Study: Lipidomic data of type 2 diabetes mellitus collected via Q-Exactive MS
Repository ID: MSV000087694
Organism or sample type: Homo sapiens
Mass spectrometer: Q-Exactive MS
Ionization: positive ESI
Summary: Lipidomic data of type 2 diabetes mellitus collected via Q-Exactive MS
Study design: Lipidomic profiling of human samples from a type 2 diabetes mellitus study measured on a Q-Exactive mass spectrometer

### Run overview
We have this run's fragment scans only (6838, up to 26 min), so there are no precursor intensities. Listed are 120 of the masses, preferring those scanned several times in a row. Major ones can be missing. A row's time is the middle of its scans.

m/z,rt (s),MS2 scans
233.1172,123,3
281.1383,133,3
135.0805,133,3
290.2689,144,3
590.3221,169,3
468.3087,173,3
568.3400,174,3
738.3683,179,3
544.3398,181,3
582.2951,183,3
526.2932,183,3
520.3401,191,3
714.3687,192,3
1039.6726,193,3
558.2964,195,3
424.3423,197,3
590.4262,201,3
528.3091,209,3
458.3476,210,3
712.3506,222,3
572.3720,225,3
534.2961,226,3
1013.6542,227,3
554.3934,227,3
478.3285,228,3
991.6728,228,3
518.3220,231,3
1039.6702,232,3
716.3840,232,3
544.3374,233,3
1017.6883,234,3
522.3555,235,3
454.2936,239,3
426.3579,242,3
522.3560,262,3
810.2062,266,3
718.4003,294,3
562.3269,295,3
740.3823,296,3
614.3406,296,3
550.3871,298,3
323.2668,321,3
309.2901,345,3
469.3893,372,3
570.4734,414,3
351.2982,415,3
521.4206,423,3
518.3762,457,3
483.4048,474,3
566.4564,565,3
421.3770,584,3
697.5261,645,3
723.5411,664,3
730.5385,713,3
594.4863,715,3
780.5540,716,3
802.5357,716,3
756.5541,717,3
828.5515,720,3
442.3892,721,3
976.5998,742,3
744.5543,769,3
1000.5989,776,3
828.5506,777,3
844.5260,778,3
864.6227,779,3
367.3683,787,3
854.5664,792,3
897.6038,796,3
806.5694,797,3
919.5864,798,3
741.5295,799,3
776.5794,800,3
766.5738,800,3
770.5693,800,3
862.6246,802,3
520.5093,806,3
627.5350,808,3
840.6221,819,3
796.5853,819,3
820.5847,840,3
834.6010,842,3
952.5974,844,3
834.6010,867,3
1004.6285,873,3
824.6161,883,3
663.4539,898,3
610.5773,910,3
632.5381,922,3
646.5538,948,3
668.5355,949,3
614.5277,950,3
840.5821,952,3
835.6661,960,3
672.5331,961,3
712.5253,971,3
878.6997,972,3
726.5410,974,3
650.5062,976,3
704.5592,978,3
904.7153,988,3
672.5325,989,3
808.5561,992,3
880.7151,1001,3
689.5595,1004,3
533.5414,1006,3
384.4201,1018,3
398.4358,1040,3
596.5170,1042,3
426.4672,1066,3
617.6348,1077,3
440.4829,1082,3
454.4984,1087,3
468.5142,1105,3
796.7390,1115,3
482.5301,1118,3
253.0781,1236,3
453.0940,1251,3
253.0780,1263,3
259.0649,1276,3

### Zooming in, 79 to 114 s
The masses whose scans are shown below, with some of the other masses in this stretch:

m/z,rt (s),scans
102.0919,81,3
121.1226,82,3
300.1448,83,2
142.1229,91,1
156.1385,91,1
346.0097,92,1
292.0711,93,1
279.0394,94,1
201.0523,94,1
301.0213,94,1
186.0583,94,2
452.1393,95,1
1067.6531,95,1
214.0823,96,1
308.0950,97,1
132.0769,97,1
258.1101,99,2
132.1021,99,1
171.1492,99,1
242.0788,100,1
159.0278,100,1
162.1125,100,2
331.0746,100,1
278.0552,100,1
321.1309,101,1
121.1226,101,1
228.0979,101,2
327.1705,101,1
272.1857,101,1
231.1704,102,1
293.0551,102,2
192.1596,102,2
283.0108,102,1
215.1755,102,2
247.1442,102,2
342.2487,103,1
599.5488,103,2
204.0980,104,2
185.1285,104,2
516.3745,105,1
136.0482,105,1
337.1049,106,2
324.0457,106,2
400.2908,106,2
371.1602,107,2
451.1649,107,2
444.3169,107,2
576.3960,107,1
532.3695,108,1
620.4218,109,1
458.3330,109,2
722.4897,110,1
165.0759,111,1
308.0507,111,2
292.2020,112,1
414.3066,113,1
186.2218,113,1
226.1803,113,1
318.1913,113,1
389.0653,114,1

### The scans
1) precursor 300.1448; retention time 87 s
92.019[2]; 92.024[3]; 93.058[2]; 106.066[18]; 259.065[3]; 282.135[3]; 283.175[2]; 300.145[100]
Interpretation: Best ion formula, uncertain: C14H22NO6+. A better scan would help confirm this.
Fragment ions:
- 300.145 = C14H22NO6+ (precursor)
- 282.135 = C14H20NO5+
- 106.066 = C7H8N+

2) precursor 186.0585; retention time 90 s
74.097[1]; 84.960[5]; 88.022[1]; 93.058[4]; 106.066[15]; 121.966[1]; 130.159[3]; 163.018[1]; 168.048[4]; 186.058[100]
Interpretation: Best ion formula, uncertain: C8H12NO2S+.
Fragment ions:
- 186.058 = C8H12NO2S+ (precursor)
- 168.048 = C8H10NOS+
- 106.066 = C7H8N+
- 93.058 = C6H7N+•
- 88.022 = C3H6NS+

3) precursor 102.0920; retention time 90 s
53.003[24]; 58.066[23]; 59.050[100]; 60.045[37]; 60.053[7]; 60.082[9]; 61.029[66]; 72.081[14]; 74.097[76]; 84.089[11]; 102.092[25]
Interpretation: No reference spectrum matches. No formula scored well. Precursor loses CO to 74.097, CH2O to 72.081, C3H6 to 60.045. By mass alone: 74.097 C4H12N+, 72.081 C4H10N+.

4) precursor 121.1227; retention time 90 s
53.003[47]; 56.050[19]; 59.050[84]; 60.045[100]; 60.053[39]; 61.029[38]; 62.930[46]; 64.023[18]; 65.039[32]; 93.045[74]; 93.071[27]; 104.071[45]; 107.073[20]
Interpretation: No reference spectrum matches. No formula scored well.

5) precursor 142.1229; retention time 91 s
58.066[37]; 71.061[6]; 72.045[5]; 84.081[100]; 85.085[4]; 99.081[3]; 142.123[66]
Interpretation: C8H16NO+; most likely C8H15NO as [M+H]+. No structure assigned.
Fragment ions:
- 142.123 = C8H16NO+ (precursor)
- 84.081 = C5H10N+
- 72.045 = C3H6NO+
- 58.066 = C3H8N+

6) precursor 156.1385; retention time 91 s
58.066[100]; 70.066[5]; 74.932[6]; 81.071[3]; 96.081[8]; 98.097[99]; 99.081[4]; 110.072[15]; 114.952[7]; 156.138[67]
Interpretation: Tentatively Triacetonamine, CC1(C)CC(=O)CC(C)(C)N1 (C9H17NO, [M+H]+).
Fragment ions:
- 156.138 = C9H18NO+ (precursor)
- 99.081 = C6H11O+
- 98.097 = C6H12N+
- 96.081 = C6H10N+
- 70.066 = C4H8N+
- 58.066 = C3H8N+
Chance of each structure for C9H17NO [M+H]+:
- Triacetonamine, CC1(C)CC(=O)CC(C)(C)N1 0.66
- not listed 0.34

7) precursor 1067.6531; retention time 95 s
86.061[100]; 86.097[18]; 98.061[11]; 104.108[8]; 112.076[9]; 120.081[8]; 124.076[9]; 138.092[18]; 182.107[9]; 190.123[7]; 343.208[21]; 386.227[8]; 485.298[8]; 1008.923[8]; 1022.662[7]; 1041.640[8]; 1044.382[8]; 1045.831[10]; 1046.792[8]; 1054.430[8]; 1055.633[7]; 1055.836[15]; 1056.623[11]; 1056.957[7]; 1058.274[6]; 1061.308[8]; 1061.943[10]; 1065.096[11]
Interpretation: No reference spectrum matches. No formula scored well. By mass alone: 138.092 C8H12NO+, 124.076 C7H10NO+, 120.081 C8H10N+, 112.076 C6H10NO+, 104.108 C5H14NO+, 98.061 C5H8NO+, 86.097 C5H12N+, 86.061 C4H8NO+.

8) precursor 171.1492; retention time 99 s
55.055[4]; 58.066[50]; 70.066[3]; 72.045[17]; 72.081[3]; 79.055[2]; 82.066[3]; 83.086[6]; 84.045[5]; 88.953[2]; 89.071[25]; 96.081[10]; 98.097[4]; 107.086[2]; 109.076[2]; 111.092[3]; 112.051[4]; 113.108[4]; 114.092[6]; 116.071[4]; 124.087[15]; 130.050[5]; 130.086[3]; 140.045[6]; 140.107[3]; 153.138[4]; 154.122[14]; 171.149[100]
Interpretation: C9H19N2O+; most likely C9H18N2O as [M+H]+. No structure assigned.
Fragment ions:
- 171.149 = C9H19N2O+ (precursor)
- 154.122 = C9H16NO+
- 153.138 = C9H17N2+
- 140.107 = C8H14NO+
- 114.092 = C6H12NO+
- 113.108 = C6H13N2+
- 111.092 = C6H11N2+
- 109.076 = C6H9N2+
- 107.086 = C8H11+
- 98.097 = C6H12N+
- 96.081 = C6H10N+
- 89.071 = C3H9N2O+
- 84.045 = C4H6NO+
- 83.086 = C6H11+
- 82.066 = C5H8N+
- 72.081 = C4H10N+
- 72.045 = C3H6NO+
- 70.066 = C4H8N+
- 58.066 = C3H8N+
- 55.055 = C4H7+
Chance of each structure for C9H18N2O [M+H]+:
- CC1(C)CC(=NO)CC(C)(C)N1 0.10
- not listed 0.90

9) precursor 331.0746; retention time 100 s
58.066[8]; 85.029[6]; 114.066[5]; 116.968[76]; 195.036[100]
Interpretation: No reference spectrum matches. No formula scored well. By mass alone: 114.066 C4H8N3O+, 85.029 C4H5O2+.

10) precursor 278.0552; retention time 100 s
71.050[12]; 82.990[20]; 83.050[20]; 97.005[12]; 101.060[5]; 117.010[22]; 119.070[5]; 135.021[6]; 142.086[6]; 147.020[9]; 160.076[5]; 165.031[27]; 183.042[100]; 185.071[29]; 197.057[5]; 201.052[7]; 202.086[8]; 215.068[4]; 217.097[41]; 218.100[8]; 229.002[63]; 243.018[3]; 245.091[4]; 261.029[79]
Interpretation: Best ion formula, uncertain: C6H18NO7P2+.

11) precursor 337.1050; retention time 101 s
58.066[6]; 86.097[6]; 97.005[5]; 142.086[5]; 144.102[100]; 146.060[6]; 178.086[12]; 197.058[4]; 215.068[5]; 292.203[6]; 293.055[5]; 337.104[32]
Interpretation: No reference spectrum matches. No formula scored well. By mass alone: 146.060 C9H8NO+, 144.102 C7H14NO2+, 86.097 C5H12N+, 58.066 C3H8N+.

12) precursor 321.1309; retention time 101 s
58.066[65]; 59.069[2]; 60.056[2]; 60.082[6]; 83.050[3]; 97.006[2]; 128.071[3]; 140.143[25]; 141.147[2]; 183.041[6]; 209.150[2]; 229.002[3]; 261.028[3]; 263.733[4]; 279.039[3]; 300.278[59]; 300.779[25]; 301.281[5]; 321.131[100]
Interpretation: Best ion formula, uncertain: C12H26KO7+. This ion alone may not settle the call. Much of the strong signal is not assigned to this ion.

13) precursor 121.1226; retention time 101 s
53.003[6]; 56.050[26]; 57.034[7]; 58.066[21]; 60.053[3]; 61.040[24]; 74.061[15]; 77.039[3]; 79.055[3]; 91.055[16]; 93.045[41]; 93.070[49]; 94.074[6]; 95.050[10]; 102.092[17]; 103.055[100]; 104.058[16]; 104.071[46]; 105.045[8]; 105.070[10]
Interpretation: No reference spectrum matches. No formula scored well.

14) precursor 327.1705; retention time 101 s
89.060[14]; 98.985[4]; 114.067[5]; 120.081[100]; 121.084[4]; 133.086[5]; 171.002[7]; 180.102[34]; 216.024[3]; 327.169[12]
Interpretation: [M+H]+ of C19H22N2O3; probably COC(=O)C(Cc1ccccc1)NC(=O)C(N)Cc1ccccc1 or a near isomer. Class: Carboxylic acids and derivatives.
Fragment ions:
- 327.169 = C19H23N2O3+ (precursor)
- 180.102 = C10H14NO2+
- 120.081 = C8H10N+

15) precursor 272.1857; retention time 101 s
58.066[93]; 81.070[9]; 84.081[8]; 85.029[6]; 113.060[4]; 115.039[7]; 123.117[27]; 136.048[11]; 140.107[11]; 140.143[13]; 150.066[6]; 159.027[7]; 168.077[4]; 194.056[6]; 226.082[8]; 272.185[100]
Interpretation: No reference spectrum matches. No formula scored well. Precursor loses C5H8O4 to 140.143. By mass alone: 123.117 C9H15+, 115.039 C5H7O3+, 85.029 C4H5O2+, 84.081 C5H10N+, 81.070 C6H9+.

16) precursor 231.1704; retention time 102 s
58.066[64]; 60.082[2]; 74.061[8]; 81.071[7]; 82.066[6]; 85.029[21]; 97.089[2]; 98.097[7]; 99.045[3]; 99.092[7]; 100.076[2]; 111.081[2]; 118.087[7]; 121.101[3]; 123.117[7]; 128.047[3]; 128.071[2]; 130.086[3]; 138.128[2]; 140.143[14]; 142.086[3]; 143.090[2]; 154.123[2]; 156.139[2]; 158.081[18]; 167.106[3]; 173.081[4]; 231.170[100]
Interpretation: Best ion formula, uncertain: C11H23N2O3+.
Fragment ions:
- 231.170 = C11H23N2O3+ (precursor)
- 158.081 = C7H12NO3+
- 142.086 = C7H12NO2+
- 140.143 = C9H18N+
- 130.086 = C6H12NO2+
- 123.117 = C9H15+
- 121.101 = C9H13+
- 118.087 = C5H12NO2+
- 99.092 = C5H11N2+
- 99.045 = C5H7O2+
- 98.097 = C6H12N+
- 85.029 = C4H5O2+
- 82.066 = C5H8N+
- 81.071 = C6H9+
- 74.061 = C3H8NO+
- 58.066 = C3H8N+

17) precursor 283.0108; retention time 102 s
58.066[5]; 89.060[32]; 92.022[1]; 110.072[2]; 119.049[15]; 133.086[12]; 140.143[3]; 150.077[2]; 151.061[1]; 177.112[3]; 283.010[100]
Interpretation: Best ion formula, uncertain: C6H14NaO7P2+. This ion alone may not settle the call.
Fragment ions:
- 283.010 = C6H14NaO7P2+ (precursor)
- 133.086 = C6H13O3+
- 89.060 = C4H9O2+

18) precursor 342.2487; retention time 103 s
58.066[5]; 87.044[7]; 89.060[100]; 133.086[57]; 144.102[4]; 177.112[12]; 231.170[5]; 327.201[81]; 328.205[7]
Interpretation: C15H36NO7+; most likely C15H32O7 as [M+NH4]+. No structure assigned. Class: Organooxygen compounds. A better scan would help confirm this.
Fragment ions:
- 133.086 = C6H13O3+
- 89.060 = C4H9O2+
- 87.044 = C4H7O2+
Chance of each structure for C15H32O7 [M+NH4]+:
- CCOCCOCCOCCOCCOCCOCCOC 0.10
- COCCOCCCOCCOCCOCCOCCOC (in silico) 0.07
- OCCCOCCCOCCCOCCOCCOCCO (in silico) 0.03
- not listed 0.80

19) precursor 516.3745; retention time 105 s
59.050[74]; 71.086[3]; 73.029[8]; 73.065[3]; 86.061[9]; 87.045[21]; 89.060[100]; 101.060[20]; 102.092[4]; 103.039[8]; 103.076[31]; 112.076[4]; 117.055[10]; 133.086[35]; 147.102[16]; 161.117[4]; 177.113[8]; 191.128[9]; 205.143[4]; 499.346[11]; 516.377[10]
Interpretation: Best ion formula, uncertain: C24H54NO10+. This spectrum alone may not be enough to confirm it.
Fragment ions:
- 516.377 = C24H54NO10+ (precursor)
- 191.128 = C9H19O4+
- 177.113 = C8H17O4+
- 161.117 = C8H17O3+
- 147.102 = C7H15O3+
- 133.086 = C6H13O3+
- 117.055 = C5H9O3+
- 103.076 = C5H11O2+
- 103.039 = C4H7O3+
- 101.060 = C5H9O2+
- 89.060 = C4H9O2+
- 87.045 = C4H7O2+
- 73.029 = C3H5O2+
- 59.050 = C3H7O+

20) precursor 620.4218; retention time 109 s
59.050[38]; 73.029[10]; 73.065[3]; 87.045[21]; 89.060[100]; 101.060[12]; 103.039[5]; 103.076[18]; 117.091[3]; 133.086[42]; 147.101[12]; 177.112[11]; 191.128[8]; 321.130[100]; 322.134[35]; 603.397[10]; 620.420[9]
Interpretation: C28H62NO13+; most likely C28H58O13 as [M+NH4]+. No structure assigned. Class: Organooxygen compounds.
Fragment ions:
- 620.420 = C28H62NO13+ (precursor)
- 603.397 = C28H59O13+
- 191.128 = C9H19O4+
- 177.112 = C8H17O4+
- 147.101 = C7H15O3+
- 133.086 = C6H13O3+
- 103.076 = C5H11O2+
- 103.039 = C4H7O3+
- 101.060 = C5H9O2+
- 89.060 = C4H9O2+
- 87.045 = C4H7O2+
- 73.029 = C3H5O2+
- 59.050 = C3H7O+

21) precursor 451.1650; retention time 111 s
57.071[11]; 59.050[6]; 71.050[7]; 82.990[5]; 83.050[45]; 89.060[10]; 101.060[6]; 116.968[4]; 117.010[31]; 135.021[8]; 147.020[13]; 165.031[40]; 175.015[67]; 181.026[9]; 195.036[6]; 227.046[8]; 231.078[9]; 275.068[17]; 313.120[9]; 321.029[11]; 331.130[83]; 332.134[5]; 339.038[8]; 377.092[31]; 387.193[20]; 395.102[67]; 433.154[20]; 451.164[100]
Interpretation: Best ion formula, uncertain: C19H33O8P2+.
Fragment ions:
- 451.164 = C19H33O8P2+ (precursor)
- 377.092 = C15H23O7P2+
- 313.120 = C15H22O5P+
- 231.078 = C10H16O4P+
- 175.015 = C6H8O4P+
- 165.031 = C5H10O4P+
- 147.020 = C5H8O3P+
- 135.021 = C4H8O3P+
- 101.060 = C5H9O2+
- 89.060 = C4H9O2+
- 83.050 = C5H7O+
- 82.990 = H4O3P+
- 71.050 = C4H7O+
- 59.050 = C3H7O+
- 57.071 = C4H9+

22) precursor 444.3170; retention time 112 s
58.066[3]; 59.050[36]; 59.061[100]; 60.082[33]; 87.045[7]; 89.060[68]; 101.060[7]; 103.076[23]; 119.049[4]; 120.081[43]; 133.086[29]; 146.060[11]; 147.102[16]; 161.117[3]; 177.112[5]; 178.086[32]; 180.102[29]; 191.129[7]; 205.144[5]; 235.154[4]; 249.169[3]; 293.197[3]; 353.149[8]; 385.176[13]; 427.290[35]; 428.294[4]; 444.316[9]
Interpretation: Composition C20H46NO9+; not identified further. Class: Organooxygen compounds. A better scan would help confirm this.
Fragment ions:
- 444.316 = C20H46NO9+ (precursor)
- 205.144 = C10H21O4+
- 191.129 = C9H19O4+
- 180.102 = C10H14NO2+
- 178.086 = C10H12NO2+
- 177.112 = C8H17O4+
- 147.102 = C7H15O3+
- 133.086 = C6H13O3+
- 119.049 = C8H7O+
- 103.076 = C5H11O2+
- 101.060 = C5H9O2+
- 89.060 = C4H9O2+
- 87.045 = C4H7O2+
- 59.050 = C3H7O+

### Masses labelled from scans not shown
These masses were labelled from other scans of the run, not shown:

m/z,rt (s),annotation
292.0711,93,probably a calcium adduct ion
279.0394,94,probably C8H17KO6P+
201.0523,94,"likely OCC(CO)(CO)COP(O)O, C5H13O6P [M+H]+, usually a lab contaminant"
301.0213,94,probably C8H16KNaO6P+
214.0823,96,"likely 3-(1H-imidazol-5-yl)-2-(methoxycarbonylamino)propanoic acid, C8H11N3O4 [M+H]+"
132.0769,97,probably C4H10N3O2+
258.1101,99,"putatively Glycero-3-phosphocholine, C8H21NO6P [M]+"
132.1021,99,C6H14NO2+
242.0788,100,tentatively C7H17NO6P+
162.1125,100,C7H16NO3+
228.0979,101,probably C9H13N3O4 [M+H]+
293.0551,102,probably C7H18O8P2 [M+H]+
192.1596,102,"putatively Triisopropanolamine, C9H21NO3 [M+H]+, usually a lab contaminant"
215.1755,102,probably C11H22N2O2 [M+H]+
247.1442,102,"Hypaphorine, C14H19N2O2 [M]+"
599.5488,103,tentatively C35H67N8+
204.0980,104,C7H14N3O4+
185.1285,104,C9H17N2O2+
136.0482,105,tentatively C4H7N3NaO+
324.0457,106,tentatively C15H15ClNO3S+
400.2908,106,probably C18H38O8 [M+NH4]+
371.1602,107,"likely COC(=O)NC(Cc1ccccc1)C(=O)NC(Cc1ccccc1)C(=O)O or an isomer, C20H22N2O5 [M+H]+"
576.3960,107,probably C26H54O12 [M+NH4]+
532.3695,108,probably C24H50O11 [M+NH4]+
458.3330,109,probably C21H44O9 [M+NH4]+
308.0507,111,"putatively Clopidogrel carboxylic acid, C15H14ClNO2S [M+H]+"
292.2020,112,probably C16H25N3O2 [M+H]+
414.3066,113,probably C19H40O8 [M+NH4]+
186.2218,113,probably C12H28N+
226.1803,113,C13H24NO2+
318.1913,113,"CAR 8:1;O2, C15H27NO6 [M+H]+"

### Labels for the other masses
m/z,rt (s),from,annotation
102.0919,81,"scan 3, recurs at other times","unknown (perhaps background, or a peak's tail)"
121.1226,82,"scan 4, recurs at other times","unknown (perhaps background, or a peak's tail)"
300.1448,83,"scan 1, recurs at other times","tentatively C14H22NO6+ (perhaps background, or a peak's tail)"
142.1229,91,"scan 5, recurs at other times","probably C8H15NO [M+H]+ (perhaps background, or a peak's tail)"
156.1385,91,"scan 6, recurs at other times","tentatively Triacetonamine, C9H17NO [M+H]+, usually a lab contaminant (perhaps background, or a peak's tail)"
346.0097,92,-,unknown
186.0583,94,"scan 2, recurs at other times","tentatively C8H12NO2S+ (perhaps background, or a peak's tail)"
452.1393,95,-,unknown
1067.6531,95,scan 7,unknown
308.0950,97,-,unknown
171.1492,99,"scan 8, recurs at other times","probably C9H18N2O [M+H]+ (perhaps background, or a peak's tail)"
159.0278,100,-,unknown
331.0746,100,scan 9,unknown
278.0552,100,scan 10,tentatively C6H18NO7P2+
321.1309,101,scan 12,tentatively C12H26KO7+ (the spectrum may be mixed)
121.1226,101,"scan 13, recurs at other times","unknown (perhaps background, or a peak's tail)"
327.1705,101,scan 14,"likely COC(=O)C(Cc1ccccc1)NC(=O)C(N)Cc1ccccc1 or an isomer, C19H22N2O3 [M+H]+"
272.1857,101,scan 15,unknown
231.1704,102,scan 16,tentatively C11H23N2O3+
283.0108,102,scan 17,tentatively C6H14NaO7P2+
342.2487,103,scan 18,probably C15H32O7 [M+NH4]+
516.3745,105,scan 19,tentatively C24H54NO10+
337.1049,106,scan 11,unknown
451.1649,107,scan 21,tentatively C19H33O8P2+
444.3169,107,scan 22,probably C20H46NO9+
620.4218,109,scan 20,probably C28H58O13 [M+NH4]+
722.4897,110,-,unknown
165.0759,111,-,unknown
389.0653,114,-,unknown